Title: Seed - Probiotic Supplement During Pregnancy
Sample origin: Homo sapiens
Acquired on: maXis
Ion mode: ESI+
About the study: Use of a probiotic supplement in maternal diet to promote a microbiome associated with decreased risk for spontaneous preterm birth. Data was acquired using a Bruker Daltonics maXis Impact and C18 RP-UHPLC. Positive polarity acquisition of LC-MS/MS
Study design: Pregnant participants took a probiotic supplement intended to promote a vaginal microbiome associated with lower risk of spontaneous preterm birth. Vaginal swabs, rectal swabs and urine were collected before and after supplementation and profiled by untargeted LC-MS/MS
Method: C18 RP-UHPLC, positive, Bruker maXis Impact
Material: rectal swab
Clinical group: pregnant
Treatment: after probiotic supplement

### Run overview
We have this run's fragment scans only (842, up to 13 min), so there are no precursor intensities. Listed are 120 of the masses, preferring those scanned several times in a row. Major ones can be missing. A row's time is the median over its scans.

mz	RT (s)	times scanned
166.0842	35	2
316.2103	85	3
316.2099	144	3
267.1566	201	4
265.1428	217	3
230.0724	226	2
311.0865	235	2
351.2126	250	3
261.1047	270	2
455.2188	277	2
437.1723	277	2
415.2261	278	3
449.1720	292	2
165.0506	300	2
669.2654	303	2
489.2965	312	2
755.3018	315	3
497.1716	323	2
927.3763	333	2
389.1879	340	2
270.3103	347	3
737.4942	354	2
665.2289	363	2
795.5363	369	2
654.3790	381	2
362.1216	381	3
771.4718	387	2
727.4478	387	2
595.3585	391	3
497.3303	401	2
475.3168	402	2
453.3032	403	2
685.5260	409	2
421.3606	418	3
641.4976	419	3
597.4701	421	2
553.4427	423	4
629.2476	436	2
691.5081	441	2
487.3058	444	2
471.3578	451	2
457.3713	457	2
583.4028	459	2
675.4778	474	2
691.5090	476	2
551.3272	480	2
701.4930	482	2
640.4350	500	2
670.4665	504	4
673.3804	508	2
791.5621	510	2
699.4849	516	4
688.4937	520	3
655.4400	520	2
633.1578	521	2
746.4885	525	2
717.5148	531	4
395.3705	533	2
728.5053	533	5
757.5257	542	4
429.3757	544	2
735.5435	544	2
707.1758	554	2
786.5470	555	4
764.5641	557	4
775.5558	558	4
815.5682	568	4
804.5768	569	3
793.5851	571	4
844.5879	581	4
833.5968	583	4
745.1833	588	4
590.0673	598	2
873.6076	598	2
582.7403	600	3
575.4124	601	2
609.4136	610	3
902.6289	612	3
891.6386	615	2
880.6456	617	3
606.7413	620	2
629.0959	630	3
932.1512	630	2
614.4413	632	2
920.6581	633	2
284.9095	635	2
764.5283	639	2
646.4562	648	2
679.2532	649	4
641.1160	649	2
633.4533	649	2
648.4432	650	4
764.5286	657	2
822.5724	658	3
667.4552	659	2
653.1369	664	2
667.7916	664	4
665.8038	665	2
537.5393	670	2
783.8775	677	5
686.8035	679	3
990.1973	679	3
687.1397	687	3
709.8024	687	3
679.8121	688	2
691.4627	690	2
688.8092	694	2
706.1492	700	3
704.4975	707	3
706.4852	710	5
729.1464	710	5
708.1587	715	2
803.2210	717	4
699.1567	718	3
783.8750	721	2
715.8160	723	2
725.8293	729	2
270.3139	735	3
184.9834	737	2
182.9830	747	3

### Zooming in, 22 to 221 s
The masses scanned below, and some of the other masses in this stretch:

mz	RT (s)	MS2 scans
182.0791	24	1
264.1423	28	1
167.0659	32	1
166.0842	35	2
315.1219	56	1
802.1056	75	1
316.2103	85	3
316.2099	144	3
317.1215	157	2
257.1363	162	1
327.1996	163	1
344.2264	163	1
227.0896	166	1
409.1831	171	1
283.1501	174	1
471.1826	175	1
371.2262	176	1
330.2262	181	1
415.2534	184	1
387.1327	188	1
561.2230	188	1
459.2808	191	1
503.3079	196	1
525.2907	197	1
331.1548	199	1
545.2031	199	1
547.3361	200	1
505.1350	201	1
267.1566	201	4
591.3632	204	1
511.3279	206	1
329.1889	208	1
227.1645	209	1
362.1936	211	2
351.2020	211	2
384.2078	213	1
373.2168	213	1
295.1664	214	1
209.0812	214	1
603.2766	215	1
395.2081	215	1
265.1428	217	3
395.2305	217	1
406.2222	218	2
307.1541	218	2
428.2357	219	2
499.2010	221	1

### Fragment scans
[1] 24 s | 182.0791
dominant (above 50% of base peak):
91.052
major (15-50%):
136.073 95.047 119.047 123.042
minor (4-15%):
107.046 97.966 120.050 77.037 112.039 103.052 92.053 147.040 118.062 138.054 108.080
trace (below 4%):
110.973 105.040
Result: Tentative composition C9H12NO3+. A better scan would help confirm this. Much of the strong signal is not assigned to this ion.

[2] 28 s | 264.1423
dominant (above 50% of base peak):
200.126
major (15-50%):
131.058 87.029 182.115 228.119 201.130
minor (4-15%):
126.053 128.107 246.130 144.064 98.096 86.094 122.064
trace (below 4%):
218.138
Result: Mass differences fit 2 H2O to 228.119, CH2O2 + H2O to 200.126. Ranked ion formulas (unconfirmed): C11H22NO6+, score 0.61. The first would be C11H21NO6 as [M+H]+. Under C11H22NO6+: fragments: 200.126 C10H18NO3+, 128.107 C7H14NO+, 98.096 C6H12N+. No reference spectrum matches.

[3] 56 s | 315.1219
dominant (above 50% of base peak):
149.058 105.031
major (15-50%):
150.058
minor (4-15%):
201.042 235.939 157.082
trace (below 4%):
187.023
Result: Tentative composition C18H19O5+. A better scan would help confirm this. Much of the strong signal is not assigned to this ion.

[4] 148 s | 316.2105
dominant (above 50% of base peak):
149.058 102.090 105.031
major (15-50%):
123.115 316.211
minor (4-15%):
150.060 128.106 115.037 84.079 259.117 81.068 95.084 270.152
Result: The ion is C16H30NO5+. A better scan would help confirm this. Much of the strong signal is not assigned to this ion.

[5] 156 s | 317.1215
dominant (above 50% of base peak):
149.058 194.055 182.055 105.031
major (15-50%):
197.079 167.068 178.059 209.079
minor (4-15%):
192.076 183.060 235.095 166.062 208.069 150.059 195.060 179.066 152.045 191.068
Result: Tentative composition C14H21O8+. A better scan would help confirm this. Much of the strong signal is not assigned to this ion.

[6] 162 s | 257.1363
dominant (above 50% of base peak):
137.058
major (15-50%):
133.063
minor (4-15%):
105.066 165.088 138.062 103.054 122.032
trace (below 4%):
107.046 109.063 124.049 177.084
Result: Tentative composition C13H21O5+. A better scan would help confirm this. Much of the strong signal is not assigned to this ion.

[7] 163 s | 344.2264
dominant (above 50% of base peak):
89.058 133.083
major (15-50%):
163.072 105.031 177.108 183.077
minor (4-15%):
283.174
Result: Tentative composition C14H34NO8+. A better scan would help confirm this. Much of the strong signal is not assigned to this ion.

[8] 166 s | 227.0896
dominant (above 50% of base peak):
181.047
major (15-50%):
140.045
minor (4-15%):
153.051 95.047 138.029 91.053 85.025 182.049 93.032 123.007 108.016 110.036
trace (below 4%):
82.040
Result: The ion is C11H15O5+. A better scan would help confirm this. Much of the strong signal is not assigned to this ion.

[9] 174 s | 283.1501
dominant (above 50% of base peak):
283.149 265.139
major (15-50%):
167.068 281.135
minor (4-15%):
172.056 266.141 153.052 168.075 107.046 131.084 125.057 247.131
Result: Tentative composition C13H24NaO5+.
Peaks: 107.046 C5H8NaO+; 125.057 C5H10NaO2+; 153.052 C6H10NaO3+; 167.068 C7H12NaO3+; 265.139 C13H22NaO4+ (loss of H2O)

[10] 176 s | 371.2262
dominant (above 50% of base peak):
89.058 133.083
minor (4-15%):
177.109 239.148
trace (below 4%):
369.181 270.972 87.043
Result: Tentative composition C16H35O9+. Another ion of the same compound would help confirm this. Much of the strong signal is not assigned to this ion.

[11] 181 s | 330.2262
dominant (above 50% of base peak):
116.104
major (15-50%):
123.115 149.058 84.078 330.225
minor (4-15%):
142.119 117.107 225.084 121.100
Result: Tentative composition C17H32NO5+. A better scan would help confirm this.

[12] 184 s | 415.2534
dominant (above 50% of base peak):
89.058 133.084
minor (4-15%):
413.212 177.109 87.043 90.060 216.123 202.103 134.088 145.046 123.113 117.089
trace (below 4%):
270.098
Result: Likely Nonaethylene glycol, OCCOCCOCCOCCOCCOCCOCCOCCOCCO (C18H38O10, [M+H]+). A better scan would help confirm this.
Peaks: 87.043 C4H7O2+; 89.058 C4H9O2+ from *CCOCCO
Chance of each structure for C18H38O10 [M+H]+: Nonaethylene glycol, OCCOCCOCCOCCOCCOCCOCCOCCOCCO 0.85; not listed 0.15

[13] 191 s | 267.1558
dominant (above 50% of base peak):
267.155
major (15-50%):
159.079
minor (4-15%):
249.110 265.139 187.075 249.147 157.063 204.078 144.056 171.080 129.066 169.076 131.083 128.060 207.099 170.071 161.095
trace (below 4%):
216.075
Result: Tentative composition C13H24NaO4+. A better scan would help confirm this.

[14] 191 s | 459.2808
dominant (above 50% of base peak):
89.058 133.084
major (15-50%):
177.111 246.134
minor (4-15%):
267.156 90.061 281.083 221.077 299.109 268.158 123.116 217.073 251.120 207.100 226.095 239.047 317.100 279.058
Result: The ion is C20H43O11+. A better scan would help confirm this. Much of the strong signal is not assigned to this ion.

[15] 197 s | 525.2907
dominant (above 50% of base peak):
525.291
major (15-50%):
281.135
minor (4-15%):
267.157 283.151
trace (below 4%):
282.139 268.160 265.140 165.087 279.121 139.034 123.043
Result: Likely undecaethylene glycol, OCCOCCOCCOCCOCCOCCOCCOCCOCCOCCOCCO (C22H46O12, [M+Na]+). Another ion of the same compound would help confirm this.

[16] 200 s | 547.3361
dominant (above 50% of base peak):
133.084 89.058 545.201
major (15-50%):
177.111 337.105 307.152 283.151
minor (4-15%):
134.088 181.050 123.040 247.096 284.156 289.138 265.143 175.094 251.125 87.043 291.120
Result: Tentative composition C24H51O13+. Much of the strong signal is not assigned to this ion.

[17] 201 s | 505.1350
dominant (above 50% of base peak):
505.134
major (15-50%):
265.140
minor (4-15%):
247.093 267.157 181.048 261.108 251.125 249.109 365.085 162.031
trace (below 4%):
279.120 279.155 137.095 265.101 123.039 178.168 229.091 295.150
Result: Likely formula C22H26O12 ([M+Na]+, ion C22H26NaO12+).
Peaks: 181.048 C7H10NaO4+; 229.091 C7H17O8+; 247.093 C12H16NaO4+; 249.109 C12H18NaO4+; 251.125 C12H20NaO4+; 261.108 C13H18NaO4+; 505.134 C22H26NaO12+ (precursor)
Chance of each structure for C22H26O12 [M+Na]+: COc1cc(OC2OC(COC(=O)c3cc(OC)c(O)c(OC)c3)C(O)C(O)C2O)ccc1O 0.18; 4-Hydroxy-2-methoxyphenol 1-O-(6-O-syringoyl)glucoside, COc1cc(O)ccc1OC1OC(COC(=O)c2cc(OC)c(O)c(OC)c2)C(O)C(O)C1O 0.17; not listed 0.65

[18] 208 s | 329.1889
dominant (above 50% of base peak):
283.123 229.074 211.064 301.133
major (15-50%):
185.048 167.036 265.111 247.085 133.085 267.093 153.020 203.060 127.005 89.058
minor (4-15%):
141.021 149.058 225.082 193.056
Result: Reads as metal adduct ion.

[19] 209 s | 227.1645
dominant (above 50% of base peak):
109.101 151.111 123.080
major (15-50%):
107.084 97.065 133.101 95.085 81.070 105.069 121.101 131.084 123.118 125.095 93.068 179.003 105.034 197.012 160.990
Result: Likely formula C13H22O3 ([M+H]+, ion C13H23O3+).
Peaks: 81.070 C6H9+; 95.085 C7H11+; 97.065 C6H9O+; 105.034 C7H5O+; 105.069 C8H9+; 109.101 C8H13+; 121.101 C9H13+; 123.080 C8H11O+; 123.118 C9H15+; 125.095 C8H13O+; 131.084 C10H11+; 133.101 C10H13+; 151.111 C10H15O+ (loss of C3H8O2)

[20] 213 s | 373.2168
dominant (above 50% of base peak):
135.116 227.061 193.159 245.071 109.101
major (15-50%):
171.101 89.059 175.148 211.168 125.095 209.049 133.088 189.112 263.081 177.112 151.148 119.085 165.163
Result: Small ions: 89.059 C4H9O2+. Ranked ion formulas (unconfirmed): C18H33N2O4S+, score 0.16. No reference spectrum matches.

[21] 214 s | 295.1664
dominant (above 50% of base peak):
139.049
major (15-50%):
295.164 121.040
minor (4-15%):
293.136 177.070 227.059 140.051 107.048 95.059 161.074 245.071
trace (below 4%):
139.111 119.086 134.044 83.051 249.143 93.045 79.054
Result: Ranked ion formulas (unconfirmed): C15H23N2O4+, score 0.39. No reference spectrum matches.

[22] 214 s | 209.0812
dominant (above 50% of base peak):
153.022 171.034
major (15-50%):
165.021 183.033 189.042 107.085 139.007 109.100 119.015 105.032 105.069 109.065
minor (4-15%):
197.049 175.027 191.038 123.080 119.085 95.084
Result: Tentative composition C11H13O4+. The call may need more than this one scan. Much of the strong signal is not assigned to this ion.

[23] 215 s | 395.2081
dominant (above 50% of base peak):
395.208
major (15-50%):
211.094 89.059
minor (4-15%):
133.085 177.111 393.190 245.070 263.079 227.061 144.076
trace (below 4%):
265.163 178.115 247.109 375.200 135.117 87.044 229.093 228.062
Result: Likely formula C19H32O7 ([M+Na]+, ion C19H32NaO7+). Another ion of the same compound would help confirm this.
Peaks: 87.044 C4H7O2+; 89.059 C4H9O2+; 133.085 C6H13O3+; 135.117 C10H15+; 177.111 C8H17O4+; 211.094 C9H16NaO4+; 265.163 C12H25O6+; 395.208 C19H32NaO7+ (precursor)

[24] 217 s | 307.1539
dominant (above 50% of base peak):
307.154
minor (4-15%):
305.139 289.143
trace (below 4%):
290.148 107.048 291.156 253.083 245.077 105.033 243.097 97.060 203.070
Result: Tentative composition C15H24NaO5+. A better scan would help confirm this.

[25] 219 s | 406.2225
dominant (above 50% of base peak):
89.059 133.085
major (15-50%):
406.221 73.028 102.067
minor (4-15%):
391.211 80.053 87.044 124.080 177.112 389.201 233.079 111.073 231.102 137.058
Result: Ranked ion formulas (unconfirmed): C22H32NO6+, score 0.52. Under C22H32NO6+: fragments: 389.201 C22H29O6+, 233.079 C13H13O4+, 231.102 C14H15O3+, 137.058 C8H9O2+, 87.044 C4H7O2+, 73.028 C3H5O2+. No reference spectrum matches.

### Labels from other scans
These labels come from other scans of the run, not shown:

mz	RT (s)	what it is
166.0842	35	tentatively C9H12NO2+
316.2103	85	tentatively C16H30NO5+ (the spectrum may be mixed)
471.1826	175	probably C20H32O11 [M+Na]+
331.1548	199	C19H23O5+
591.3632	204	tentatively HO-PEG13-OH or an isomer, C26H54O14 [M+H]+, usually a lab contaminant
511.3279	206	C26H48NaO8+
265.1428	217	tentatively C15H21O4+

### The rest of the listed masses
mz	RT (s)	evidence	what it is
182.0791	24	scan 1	tentatively C9H12NO3+ (the spectrum may be mixed)
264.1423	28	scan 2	not assigned
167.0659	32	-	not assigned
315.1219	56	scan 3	tentatively C18H19O5+ (the spectrum may be mixed)
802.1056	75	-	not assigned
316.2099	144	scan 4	probably C16H30NO5+ (the spectrum may be mixed)
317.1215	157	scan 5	tentatively C14H21O8+ (the spectrum may be mixed)
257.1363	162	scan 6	tentatively C13H21O5+ (the spectrum may be mixed)
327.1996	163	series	probably an ethoxylated polymer, one of a series with steps of C2H4O
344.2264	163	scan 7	tentatively C14H34NO8+ (the spectrum may be mixed)
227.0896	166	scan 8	probably C11H15O5+ (the spectrum may be mixed)
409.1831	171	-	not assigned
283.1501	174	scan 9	tentatively C13H24NaO5+
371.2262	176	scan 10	tentatively C16H35O9+ (the spectrum may be mixed), in a PEG-type series, so probably a contaminant
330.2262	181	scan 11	tentatively C17H32NO5+
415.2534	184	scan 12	likely Nonaethylene glycol, C18H38O10 [M+H]+, usually a lab contaminant
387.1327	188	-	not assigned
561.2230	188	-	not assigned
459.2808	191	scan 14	probably C20H43O11+ (the spectrum may be mixed), in a PEG-type series, so probably a contaminant
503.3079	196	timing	probably [M+H]+ of the molecule that gives 525.2907 (likely undecaethylene glycol), usually a lab contaminant
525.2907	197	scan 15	likely undecaethylene glycol, C22H46O12 [M+Na]+, usually a lab contaminant
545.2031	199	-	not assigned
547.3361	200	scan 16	tentatively C24H51O13+ (the spectrum may be mixed), in a PEG-type series, so probably a contaminant
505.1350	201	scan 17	probably C22H26O12 [M+Na]+
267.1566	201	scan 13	tentatively C13H24NaO4+
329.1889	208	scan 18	probably a metal adduct ion
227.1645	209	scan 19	probably C13H22O3 [M+H]+
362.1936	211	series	probably an ethoxylated polymer, one of a series with steps of C2H4O
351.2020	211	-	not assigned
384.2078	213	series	probably an ethoxylated polymer, one of a series with steps of C2H4O
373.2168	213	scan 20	not assigned
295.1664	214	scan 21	not assigned
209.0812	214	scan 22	tentatively C11H13O4+ (the spectrum may be mixed)
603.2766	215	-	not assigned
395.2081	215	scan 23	probably C19H32O7 [M+Na]+
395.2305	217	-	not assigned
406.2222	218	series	probably an ethoxylated polymer, one of a series with steps of C2H4O
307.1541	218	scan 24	tentatively C15H24NaO5+
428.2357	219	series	probably an ethoxylated polymer, one of a series with steps of C2H4O
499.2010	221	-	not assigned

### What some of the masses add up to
- At 197 s, 2 masses probably come from one molecule, likely undecaethylene glycol (C22H46O12), usually a lab contaminant: 525.2907 [M+Na]+ and 503.3079 [M+H]+.